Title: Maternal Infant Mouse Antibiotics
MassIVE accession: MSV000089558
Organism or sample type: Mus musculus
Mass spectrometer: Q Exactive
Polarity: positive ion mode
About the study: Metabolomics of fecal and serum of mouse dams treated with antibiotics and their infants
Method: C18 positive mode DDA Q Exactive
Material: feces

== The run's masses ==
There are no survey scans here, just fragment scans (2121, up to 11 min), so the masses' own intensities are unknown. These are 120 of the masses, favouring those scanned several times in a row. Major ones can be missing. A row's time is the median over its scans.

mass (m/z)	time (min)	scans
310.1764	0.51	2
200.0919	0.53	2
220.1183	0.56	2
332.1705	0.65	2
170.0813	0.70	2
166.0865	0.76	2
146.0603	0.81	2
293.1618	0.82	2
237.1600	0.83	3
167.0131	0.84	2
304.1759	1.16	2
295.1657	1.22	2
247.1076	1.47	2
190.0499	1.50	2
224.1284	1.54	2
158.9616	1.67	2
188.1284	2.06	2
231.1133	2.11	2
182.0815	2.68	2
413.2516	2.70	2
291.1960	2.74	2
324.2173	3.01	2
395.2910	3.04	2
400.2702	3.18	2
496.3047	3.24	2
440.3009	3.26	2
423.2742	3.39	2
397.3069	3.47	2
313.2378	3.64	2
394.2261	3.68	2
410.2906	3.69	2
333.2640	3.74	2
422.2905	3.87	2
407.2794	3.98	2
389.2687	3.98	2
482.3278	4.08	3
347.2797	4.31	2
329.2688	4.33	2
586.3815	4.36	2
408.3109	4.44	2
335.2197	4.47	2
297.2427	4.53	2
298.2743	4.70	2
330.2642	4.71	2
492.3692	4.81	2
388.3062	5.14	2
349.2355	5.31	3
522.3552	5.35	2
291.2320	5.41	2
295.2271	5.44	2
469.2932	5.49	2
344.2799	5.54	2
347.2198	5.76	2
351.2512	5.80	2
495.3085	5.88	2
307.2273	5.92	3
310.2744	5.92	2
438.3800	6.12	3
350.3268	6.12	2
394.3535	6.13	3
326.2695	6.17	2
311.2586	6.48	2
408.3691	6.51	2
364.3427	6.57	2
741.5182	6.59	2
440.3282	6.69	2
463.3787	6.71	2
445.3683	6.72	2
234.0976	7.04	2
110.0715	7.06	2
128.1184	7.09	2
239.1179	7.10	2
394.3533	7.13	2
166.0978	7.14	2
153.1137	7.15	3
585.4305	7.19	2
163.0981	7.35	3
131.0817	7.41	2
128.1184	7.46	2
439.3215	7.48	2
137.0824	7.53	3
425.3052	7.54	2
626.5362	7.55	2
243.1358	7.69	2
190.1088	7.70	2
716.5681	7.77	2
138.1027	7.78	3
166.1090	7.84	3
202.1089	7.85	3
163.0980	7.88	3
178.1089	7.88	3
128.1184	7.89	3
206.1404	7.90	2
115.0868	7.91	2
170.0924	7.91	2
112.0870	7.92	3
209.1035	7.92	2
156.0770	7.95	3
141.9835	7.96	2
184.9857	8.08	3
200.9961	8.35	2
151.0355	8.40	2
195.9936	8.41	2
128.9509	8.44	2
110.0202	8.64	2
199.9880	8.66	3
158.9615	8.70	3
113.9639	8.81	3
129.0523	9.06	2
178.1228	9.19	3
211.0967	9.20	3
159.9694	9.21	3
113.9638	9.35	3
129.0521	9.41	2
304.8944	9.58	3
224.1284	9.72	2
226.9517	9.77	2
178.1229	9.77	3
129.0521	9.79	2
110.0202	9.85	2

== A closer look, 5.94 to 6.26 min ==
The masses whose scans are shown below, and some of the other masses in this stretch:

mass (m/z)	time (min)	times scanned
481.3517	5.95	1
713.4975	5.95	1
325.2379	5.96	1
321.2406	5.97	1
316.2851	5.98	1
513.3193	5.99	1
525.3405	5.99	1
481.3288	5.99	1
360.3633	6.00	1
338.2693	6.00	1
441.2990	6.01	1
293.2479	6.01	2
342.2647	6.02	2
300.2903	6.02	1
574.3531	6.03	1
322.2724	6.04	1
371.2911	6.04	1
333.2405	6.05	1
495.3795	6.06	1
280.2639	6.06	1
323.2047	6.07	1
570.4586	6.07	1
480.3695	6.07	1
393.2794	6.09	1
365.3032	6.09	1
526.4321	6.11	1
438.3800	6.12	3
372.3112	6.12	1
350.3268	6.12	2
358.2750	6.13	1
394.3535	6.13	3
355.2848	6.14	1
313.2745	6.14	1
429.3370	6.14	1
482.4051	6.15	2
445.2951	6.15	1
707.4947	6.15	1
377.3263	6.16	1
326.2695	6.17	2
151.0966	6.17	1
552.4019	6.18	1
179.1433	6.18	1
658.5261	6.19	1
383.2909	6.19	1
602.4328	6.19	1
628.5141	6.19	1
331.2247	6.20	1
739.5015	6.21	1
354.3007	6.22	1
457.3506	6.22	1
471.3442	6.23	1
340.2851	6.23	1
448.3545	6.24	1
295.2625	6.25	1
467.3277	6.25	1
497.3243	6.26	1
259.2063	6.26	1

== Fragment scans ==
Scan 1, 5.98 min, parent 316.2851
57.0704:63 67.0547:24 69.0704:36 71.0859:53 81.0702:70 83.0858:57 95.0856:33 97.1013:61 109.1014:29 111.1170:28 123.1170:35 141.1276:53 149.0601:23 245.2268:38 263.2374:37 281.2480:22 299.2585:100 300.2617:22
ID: The ion is C18H38NO3+.
Assigned peaks:
57.0704 C4H9+
67.0547 C5H7+
69.0704 C5H9+
71.0859 C5H11+
81.0702 C6H9+
83.0858 C6H11+
95.0856 C7H11+
97.1013 C7H13+
109.1014 C8H13+
111.1170 C8H15+
123.1170 C9H15+
141.1276 C9H17O+ (C9H21NO2 lost)
245.2268 C18H29+
263.2374 C18H31O+ (2 H2O + NH3 lost)
281.2480 C18H33O2+ (H2O + NH3 lost)
299.2585 C18H35O3+ (NH3 lost)

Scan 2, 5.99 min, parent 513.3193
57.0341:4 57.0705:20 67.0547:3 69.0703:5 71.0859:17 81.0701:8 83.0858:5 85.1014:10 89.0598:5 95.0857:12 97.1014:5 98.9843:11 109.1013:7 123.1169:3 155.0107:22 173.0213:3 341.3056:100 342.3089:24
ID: Probably LPG 18:0, C24H49O9P, as [M+H]+.
Assigned peaks:
57.0705 C4H9+
69.0703 C5H9+
71.0859 C5H11+
81.0701 C6H9+
83.0858 C6H11+
85.1014 C6H13+
89.0598 C4H9O2+
95.0857 C7H11+
97.1014 C7H13+
98.9843 H4O4P+
109.1013 C8H13+
155.0107 C3H8O5P+
341.3056 C21H41O3+ (C3H9O6P lost)

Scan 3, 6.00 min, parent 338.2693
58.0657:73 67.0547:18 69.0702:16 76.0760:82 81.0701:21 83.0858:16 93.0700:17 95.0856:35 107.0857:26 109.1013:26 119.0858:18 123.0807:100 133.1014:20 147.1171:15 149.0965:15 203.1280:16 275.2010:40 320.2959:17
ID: The ion is C20H36NO3+.
Assigned peaks:
58.0657 C3H8N+
67.0547 C5H7+
69.0702 C5H9+
76.0760 C3H10NO+
81.0701 C6H9+
83.0858 C6H11+
93.0700 C7H9+
95.0856 C7H11+
107.0857 C8H11+
109.1013 C8H13+
119.0858 C9H11+
123.0807 C8H11O+
147.1171 C11H15+ (C9H21NO3 lost)
149.0965 C10H13O+ (C10H23NO2 lost)
275.2010 C18H27O2+

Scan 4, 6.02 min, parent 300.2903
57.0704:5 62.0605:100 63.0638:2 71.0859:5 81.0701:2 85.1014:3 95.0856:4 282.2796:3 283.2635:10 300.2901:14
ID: Putatively Palmitoylethanolamide (C18H37NO2, [M+H]+): CCCCCCCCCCCCCCCC(=O)NCCO Chain isomers are possible. Compound class: Organic acids and derivatives / Carboximidic acids and derivatives.
Assigned peaks:
57.0704 C4H9+
62.0605 C2H8NO+
71.0859 C5H11+
81.0701 C6H9+
85.1014 C6H13+
95.0856 C7H11+
282.2796 C18H36NO+ (H2O lost)
283.2635 C18H35O2+ (NH3 lost)
300.2901 C18H38NO2+ (precursor)

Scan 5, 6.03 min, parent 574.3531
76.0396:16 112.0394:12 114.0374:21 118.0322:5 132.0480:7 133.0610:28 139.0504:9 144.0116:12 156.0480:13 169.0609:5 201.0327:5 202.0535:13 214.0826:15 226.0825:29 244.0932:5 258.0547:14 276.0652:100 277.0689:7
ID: Low-mass fragments fit 139.0504 C6H7N2O2+, 112.0394 C5H6NO2+, 76.0396 C2H6NO2+.

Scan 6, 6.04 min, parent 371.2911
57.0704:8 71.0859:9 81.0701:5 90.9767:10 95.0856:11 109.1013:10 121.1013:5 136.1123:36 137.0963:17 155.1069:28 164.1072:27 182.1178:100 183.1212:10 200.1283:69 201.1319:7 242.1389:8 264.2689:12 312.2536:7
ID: The ion is C20H39N2O4+. Class: Fatty Acyls.
Assigned peaks:
57.0704 C4H9+
71.0859 C5H11+
81.0701 C6H9+
95.0856 C7H11+
109.1013 C8H13+
136.1123 C9H14N+
137.0963 C9H13O+
155.1069 C9H15O2+
164.1072 C10H14NO+
182.1178 C10H16NO2+ (C10H23NO2 lost)
200.1283 C10H18NO3+ (C10H21NO lost)
242.1389 C12H20NO4+ (C8H19N lost)
264.2689 C18H34N+ (C2H5NO4 lost)
312.2536 C18H34NO3+ (C2H5NO lost)

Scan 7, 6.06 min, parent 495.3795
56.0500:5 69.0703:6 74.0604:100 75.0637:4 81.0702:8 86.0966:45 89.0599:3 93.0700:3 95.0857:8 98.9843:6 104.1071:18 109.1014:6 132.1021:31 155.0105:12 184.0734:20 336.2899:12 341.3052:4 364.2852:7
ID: Likely formula C28H50N2O5 ([M+H]+, ion C28H51N2O5+).
Assigned peaks:
56.0500 C3H6N+
69.0703 C5H9+
74.0604 C3H8NO+
81.0702 C6H9+
86.0966 C5H12N+
95.0857 C7H11+
104.1071 C5H14NO+
109.1014 C8H13+
132.1021 C6H14NO2+
336.2899 C21H38NO2+ (C7H13NO3 lost)
364.2852 C22H38NO3+ (C6H13NO2 lost)
Chance of each structure for C28H50N2O5 [M+H]+:
0.06 CCCCCC=CCC=CCCCCCCCC(=O)NC(C(=O)NC(C(=O)O)C(C)O)C(C)CC (in silico)
0.03 CCCCCC=CCC=CCCCCCCCC(=O)NC(C(=O)NC(C(=O)O)C(C)CC)C(C)O (in silico)
0.03 CCCCCC=CCC=CCCCCCCCC(=O)NC(CC(C)C)C(=O)NC(C(=O)O)C(C)O (in silico)
0.88 something else

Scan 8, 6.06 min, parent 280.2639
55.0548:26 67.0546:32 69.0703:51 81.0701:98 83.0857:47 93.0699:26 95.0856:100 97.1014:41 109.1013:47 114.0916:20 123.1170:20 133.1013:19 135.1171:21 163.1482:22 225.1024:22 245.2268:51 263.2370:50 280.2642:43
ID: The ion is C18H34NO+.
Assigned peaks:
55.0548 C4H7+
67.0546 C5H7+
69.0703 C5H9+
81.0701 C6H9+ (C12H25NO lost)
83.0857 C6H11+ (C12H23NO lost)
93.0699 C7H9+ (C11H25NO lost)
95.0856 C7H11+ (C11H23NO lost)
97.1014 C7H13+ (C11H21NO lost)
109.1013 C8H13+ (C10H21NO lost)
114.0916 C6H12NO+ (C12H22 lost)
123.1170 C9H15+ (C9H19NO lost)
163.1482 C12H19+ (C6H15NO lost)
245.2268 C18H29+ (H2O + NH3 lost)
263.2370 C18H31O+ (NH3 lost)
280.2642 C18H34NO+ (precursor)

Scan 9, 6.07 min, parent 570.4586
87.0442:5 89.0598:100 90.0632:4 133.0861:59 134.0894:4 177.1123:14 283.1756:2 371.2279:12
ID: Likely formula C29H60O9 ([M+NH4]+, ion C29H64NO9+). Class: Organooxygen compounds.
Assigned peaks:
87.0442 C4H7O2+
89.0598 C4H9O2+
177.1123 C8H17O4+
371.2279 C16H35O9+ (C13H29N lost)
Chance of each structure for C29H60O9 [M+NH4]+:
0.26 CCCCCCCCCCCC(C)OCCOCCOCCOCCOCCOCCOCCOCCO
0.14 CCCCCCCCCCCCCOCCOCCOCCOCCOCCOCCOCCOCCO
0.04 CCCCCCCCCCC(CC)OCCOCCOCCOCCOCCOCCOCCOCCO (in silico)
0.03 CCCCCCC(CCCCCC)OCCOCCOCCOCCOCCOCCOCCOCCO (in silico)
0.53 something else

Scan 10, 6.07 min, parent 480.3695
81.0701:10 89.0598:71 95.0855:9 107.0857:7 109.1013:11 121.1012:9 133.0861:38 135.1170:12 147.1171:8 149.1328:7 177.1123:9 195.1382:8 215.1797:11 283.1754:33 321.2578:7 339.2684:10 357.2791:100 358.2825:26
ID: Likely formula C28H46O5 ([M+NH4]+, ion C28H50NO5+).

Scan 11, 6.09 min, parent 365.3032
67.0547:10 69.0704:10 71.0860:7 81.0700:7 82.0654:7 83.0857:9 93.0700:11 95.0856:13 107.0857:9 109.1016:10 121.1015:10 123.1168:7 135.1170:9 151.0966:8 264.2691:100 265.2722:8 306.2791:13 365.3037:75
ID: Low-mass fragments fit 151.0966 C6H15O4+, 123.1168 C9H15+, 109.1016 C8H13+, 107.0857 C8H11+, 95.0856 C7H11+, 93.0700 C7H9+, 83.0857 C6H11+, 82.0654 C5H8N+, 81.0700 C6H9+, 71.0860 C5H11+, 69.0704 C5H9+, 67.0547 C5H7+.

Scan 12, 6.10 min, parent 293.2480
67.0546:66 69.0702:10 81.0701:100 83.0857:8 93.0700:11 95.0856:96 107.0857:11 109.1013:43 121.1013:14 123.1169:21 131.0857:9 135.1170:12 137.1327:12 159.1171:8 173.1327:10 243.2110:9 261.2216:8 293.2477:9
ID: The ion is C19H33O2+. Class: Fatty Acyls.
Assigned peaks:
67.0546 C5H7+
69.0702 C5H9+
81.0701 C6H9+
83.0857 C6H11+
93.0700 C7H9+
95.0856 C7H11+ (C12H22O2 lost)
107.0857 C8H11+ (C11H22O2 lost)
109.1013 C8H13+ (C11H20O2 lost)
123.1169 C9H15+ (C10H18O2 lost)
131.0857 C10H11+
137.1327 C10H17+ (C9H16O2 lost)
159.1171 C12H15+
243.2110 C18H27+
261.2216 C18H29O+ (CH4O lost)
293.2477 C19H33O2+ (precursor)

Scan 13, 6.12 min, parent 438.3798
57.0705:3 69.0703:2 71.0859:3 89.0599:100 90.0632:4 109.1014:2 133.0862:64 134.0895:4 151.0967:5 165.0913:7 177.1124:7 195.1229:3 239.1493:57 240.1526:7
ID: Likely formula C23H48O6 ([M+NH4]+, ion C23H52NO6+). Class: Organooxygen compounds.
Assigned peaks:
151.0967 C6H15O4+
165.0913 C10H13O2+
239.1493 C10H23O6+ (C13H29N lost)
Chance of each structure for C23H48O6 [M+NH4]+:
0.22 2-[2-[2-[2-(2-tridecoxyethoxy)ethoxy]ethoxy]ethoxy]ethanol, CCCCCCCCCCCCCOCCOCCOCCOCCOCCO
0.05 CCCCCCCCCCCC(C)OCCOCCOCCOCCOCCO (in silico)
0.73 something else

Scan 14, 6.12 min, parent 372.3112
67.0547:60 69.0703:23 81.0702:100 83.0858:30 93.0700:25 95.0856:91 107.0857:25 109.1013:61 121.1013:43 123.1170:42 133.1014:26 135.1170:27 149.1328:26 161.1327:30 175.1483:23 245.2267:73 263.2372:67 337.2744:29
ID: Level 3: C21H38O4 | [M+NH4]+ | MG 18:2 or isomer. Double-bond position and branching are not determined. Compound class: monoacylglycerol.
Assigned peaks:
81.0702 C6H9+
83.0858 C6H11+
93.0700 C7H9+
95.0856 C7H11+
107.0857 C8H11+
109.1013 C8H13+
123.1170 C9H15+
149.1328 C11H17+
161.1327 C12H17+
175.1483 C13H19+
245.2267 C18H29+
263.2372 C18H31O+
337.2744 C21H37O3+ (H2O + NH3 lost)

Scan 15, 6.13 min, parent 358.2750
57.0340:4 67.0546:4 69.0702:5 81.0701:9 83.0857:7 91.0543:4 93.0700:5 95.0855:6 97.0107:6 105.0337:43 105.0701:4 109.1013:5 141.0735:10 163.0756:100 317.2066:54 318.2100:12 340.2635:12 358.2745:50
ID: Mass differences fit H2O to 340.2635. Low-mass fragments fit 109.1013 C8H13+, 95.0855 C7H11+, 83.0857 C6H11+, 81.0701 C6H9+.

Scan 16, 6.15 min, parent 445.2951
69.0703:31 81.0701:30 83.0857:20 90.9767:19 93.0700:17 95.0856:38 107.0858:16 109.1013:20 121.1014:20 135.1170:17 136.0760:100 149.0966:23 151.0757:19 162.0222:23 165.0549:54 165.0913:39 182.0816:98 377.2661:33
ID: Ion formula probably C27H41O5+. A better scan would help confirm this.
Assigned peaks:
69.0703 C5H9+
81.0701 C6H9+
83.0857 C6H11+
93.0700 C7H9+
95.0856 C7H11+
107.0858 C8H11+
109.1013 C8H13+
149.0966 C10H13O+
151.0757 C9H11O2+
165.0549 C9H9O3+
165.0913 C10H13O2+

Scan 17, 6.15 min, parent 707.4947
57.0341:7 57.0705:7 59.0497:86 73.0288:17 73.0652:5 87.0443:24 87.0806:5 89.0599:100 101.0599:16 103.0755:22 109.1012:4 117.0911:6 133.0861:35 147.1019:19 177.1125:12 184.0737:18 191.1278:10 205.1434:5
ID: Candidate ion formulas, none certain: C37H71O12+ 0.78. Top candidate: [M+H]+ of C37H70O12. If C37H71O12+: assigned ions: 205.1434 C10H21O4+, 191.1278 C9H19O4+, 177.1125 C8H17O4+, 147.1019 C7H15O3+, 117.0911 C6H13O2+, 109.1012 C8H13+, 103.0755 C5H11O2+, 101.0599 C5H9O2+, 89.0599 C4H9O2+, 87.0806 C5H11O+, 87.0443 C4H7O2+, 73.0652 C4H9O+, 73.0288 C3H5O2+, 59.0497 C3H7O+, 57.0705 C4H9+, 57.0341 C3H5O+.

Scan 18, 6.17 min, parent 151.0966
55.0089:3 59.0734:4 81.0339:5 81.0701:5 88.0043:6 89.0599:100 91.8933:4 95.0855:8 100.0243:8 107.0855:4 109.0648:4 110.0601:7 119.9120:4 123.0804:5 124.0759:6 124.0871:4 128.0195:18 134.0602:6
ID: The ion is C6H15O4+. Class: Organooxygen compounds. Possibly formed in the source.
Assigned peaks:
81.0339 C5H5O+
89.0599 C4H9O2+ (C2H6O2 lost)

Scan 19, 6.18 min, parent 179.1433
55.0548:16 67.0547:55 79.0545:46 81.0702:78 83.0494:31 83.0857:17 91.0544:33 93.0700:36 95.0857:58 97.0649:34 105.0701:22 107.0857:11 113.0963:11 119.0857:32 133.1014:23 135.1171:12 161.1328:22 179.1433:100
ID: The ion is C12H19O+.
Assigned peaks:
55.0548 C4H7+ (C8H12O lost)
67.0547 C5H7+ (C7H12O lost)
79.0545 C6H7+ (C6H12O lost)
81.0702 C6H9+ (C6H10O lost)
83.0494 C5H7O+ (C7H12 lost)
83.0857 C6H11+ (C6H8O lost)
91.0544 C7H7+ (C5H12O lost)
93.0700 C7H9+ (C5H10O lost)
95.0857 C7H11+ (C5H8O lost)
97.0649 C6H9O+ (C6H10 lost)
105.0701 C8H9+ (C4H10O lost)
107.0857 C8H11+ (C4H8O lost)
113.0963 C7H13O+ (C5H6 lost)
119.0857 C9H11+ (C3H8O lost)
161.1328 C12H17+ (H2O lost)
179.1433 C12H19O+ (precursor)

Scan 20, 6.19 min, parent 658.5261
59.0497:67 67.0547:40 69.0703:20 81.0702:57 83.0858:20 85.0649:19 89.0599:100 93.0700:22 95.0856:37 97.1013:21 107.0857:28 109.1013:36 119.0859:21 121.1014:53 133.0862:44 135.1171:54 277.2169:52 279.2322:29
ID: Ion formula probably C37H72NO8+.
Assigned peaks:
59.0497 C3H7O+
67.0547 C5H7+
69.0703 C5H9+
81.0702 C6H9+
83.0858 C6H11+
85.0649 C5H9O+
93.0700 C7H9+
95.0856 C7H11+
97.1013 C7H13+
107.0857 C8H11+
109.1013 C8H13+
119.0859 C9H11+
277.2169 C18H29O2+
279.2322 C18H31O2+

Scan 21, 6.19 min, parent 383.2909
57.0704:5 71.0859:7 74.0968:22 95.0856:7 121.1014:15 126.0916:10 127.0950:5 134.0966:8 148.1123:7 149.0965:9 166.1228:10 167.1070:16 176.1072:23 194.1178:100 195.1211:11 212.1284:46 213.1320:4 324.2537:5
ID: Likely formula C21H35NO4 ([M+NH4]+, ion C21H39N2O4+).
Assigned peaks:
57.0704 C4H9+
71.0859 C5H11+
74.0968 C4H12N+
95.0856 C7H11+
126.0916 C7H12NO+
134.0966 C9H12N+
148.1123 C10H14N+
149.0965 C10H13O+
166.1228 C10H16NO+
167.1070 C10H15O2+
176.1072 C11H14NO+
194.1178 C11H16NO2+ (C10H23NO2 lost)
212.1284 C11H18NO3+ (C10H21NO lost)
324.2537 C19H34NO3+ (C2H5NO lost)

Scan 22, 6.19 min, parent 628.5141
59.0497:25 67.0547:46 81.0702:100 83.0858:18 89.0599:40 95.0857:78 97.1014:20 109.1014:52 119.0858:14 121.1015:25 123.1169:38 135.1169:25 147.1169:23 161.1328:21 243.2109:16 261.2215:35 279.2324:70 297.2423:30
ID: Likely formula C36H66O7 ([M+NH4]+, ion C36H70NO7+).
Assigned peaks:
59.0497 C3H7O+
67.0547 C5H7+
81.0702 C6H9+
83.0858 C6H11+
95.0857 C7H11+
97.1014 C7H13+
109.1014 C8H13+
119.0858 C9H11+
123.1169 C9H15+
147.1169 C11H15+
161.1328 C12H17+
243.2109 C18H27+
261.2215 C18H29O+
279.2324 C18H31O2+
297.2423 C18H33O3+

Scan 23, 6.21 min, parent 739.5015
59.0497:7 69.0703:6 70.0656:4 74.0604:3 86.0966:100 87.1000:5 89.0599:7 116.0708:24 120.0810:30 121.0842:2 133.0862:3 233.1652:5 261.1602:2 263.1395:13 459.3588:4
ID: Likely formula C42H66N4O7 ([M+H]+, ion C42H67N4O7+). Class: Carboxylic acids and derivatives.
Assigned peaks:
59.0497 C3H7O+
69.0703 C5H9+
86.0966 C5H12N+
116.0708 C5H10NO2+
120.0810 C8H10N+
233.1652 C14H21N2O+
263.1395 C14H19N2O3+
459.3588 C28H47N2O3+
Chance of each structure for C42H66N4O7 [M+H]+:
0.18 CCCCCC=CCC=CCCCCCCCC(=O)NC(C(=O)NC(C(=O)NC(Cc1ccccc1)C(=O)N1CCCC1C(=O)O)C(C)CC)C(C)O (in silico)
0.82 something else

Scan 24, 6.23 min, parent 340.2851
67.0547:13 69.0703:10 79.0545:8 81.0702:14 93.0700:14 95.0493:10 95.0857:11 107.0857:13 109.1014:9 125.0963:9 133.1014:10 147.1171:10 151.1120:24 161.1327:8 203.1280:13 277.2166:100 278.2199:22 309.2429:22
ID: The ion is C20H38NO3+.
Assigned peaks:
67.0547 C5H7+
69.0703 C5H9+
79.0545 C6H7+
81.0702 C6H9+
93.0700 C7H9+
95.0493 C6H7O+
95.0857 C7H11+
107.0857 C8H11+
109.1014 C8H13+
125.0963 C8H13O+
147.1171 C11H15+
151.1120 C10H15O+ (C10H23NO2 lost)
161.1327 C12H17+
277.2166 C18H29O2+
309.2429 C19H33O3+ (CH5N lost)

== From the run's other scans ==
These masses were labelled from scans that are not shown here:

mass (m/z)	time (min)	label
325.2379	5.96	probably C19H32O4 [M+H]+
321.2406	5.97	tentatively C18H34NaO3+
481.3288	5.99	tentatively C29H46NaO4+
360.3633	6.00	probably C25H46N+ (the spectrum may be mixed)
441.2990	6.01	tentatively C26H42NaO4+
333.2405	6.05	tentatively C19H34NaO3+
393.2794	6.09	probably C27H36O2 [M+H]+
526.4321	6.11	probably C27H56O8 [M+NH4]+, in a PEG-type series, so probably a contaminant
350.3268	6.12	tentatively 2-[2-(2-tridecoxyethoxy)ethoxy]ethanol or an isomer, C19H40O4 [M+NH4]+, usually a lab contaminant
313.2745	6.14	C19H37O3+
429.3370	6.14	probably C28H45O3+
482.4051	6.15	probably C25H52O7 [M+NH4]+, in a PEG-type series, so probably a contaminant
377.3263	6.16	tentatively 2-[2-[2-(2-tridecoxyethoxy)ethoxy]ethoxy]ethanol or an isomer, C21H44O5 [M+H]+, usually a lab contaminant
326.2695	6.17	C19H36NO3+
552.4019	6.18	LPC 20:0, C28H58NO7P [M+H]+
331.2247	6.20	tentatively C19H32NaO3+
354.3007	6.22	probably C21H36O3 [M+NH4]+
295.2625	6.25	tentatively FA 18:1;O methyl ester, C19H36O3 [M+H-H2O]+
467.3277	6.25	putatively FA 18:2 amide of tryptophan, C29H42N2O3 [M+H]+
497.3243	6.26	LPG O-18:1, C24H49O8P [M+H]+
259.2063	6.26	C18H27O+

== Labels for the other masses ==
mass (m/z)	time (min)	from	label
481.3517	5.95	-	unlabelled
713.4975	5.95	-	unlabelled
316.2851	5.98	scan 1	C18H38NO3+
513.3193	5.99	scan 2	likely LPG 18:0, C24H49O9P [M+H]+
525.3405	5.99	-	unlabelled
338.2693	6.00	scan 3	C20H36NO3+
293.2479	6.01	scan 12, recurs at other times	C19H33O2+ (perhaps background, or a peak's tail)
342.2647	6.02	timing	probably [M+NH4]+ of the molecule that gives 325.2379 (C19H32O4)
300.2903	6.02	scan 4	putatively Palmitoylethanolamide or an isomer, C18H37NO2 [M+H]+
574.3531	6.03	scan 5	unlabelled
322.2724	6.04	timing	probably [M+Na]+ of the molecule that gives 300.2903 (putatively Palmitoylethanolamide or an isomer)
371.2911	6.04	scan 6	C20H39N2O4+
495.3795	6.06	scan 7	probably C28H50N2O5 [M+H]+
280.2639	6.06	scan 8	C18H34NO+
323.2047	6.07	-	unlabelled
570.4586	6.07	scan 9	probably C29H60O9 [M+NH4]+, in a PEG-type series, so probably a contaminant
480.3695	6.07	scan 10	probably C28H46O5 [M+NH4]+
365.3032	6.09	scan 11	unlabelled
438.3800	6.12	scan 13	probably C23H48O6 [M+NH4]+, in a PEG-type series, so probably a contaminant
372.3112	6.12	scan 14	tentatively MG 18:2 or an isomer, C21H38O4 [M+NH4]+
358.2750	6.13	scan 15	unlabelled
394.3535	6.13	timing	probably [M+NH4]+ of the molecule that gives 377.3263 (C21H44O5), usually a lab contaminant
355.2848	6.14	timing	probably [M+H]+ of the molecule that gives 372.3112 (tentatively MG 18:2 or an isomer)
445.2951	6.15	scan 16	tentatively C27H41O5+
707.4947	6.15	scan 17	unlabelled
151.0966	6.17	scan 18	C6H15O4+
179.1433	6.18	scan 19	C12H19O+
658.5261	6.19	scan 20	tentatively C37H72NO8+
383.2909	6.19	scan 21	probably C21H35NO4 [M+NH4]+
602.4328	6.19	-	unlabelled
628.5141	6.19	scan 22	probably C36H66O7 [M+NH4]+
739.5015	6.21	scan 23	probably C42H66N4O7 [M+H]+
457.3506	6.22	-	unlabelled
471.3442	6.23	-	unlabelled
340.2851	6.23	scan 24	C20H38NO3+
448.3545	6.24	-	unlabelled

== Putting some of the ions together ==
- At 5.96 min, 2 masses probably come from one molecule, C19H32O4: 325.2379 [M+H]+ and 342.2647 [M+NH4]+.
- At 6.02 min, 2 masses probably come from one molecule, putatively Palmitoylethanolamide or an isomer (C18H37NO2): 300.2903 [M+H]+ and 322.2724 [M+Na]+.
- At 6.12 min, 2 masses probably come from one molecule, tentatively MG 18:2 or an isomer (C21H38O4): 372.3112 [M+NH4]+ and 355.2848 [M+H]+.
- At 6.16 min, 2 masses probably come from one molecule, tentatively 2-[2-[2-(2-tridecoxyethoxy)ethoxy]ethoxy]ethanol or an isomer (C21H44O5), usually a lab contaminant: 377.3263 [M+H]+ and 394.3535 [M+NH4]+.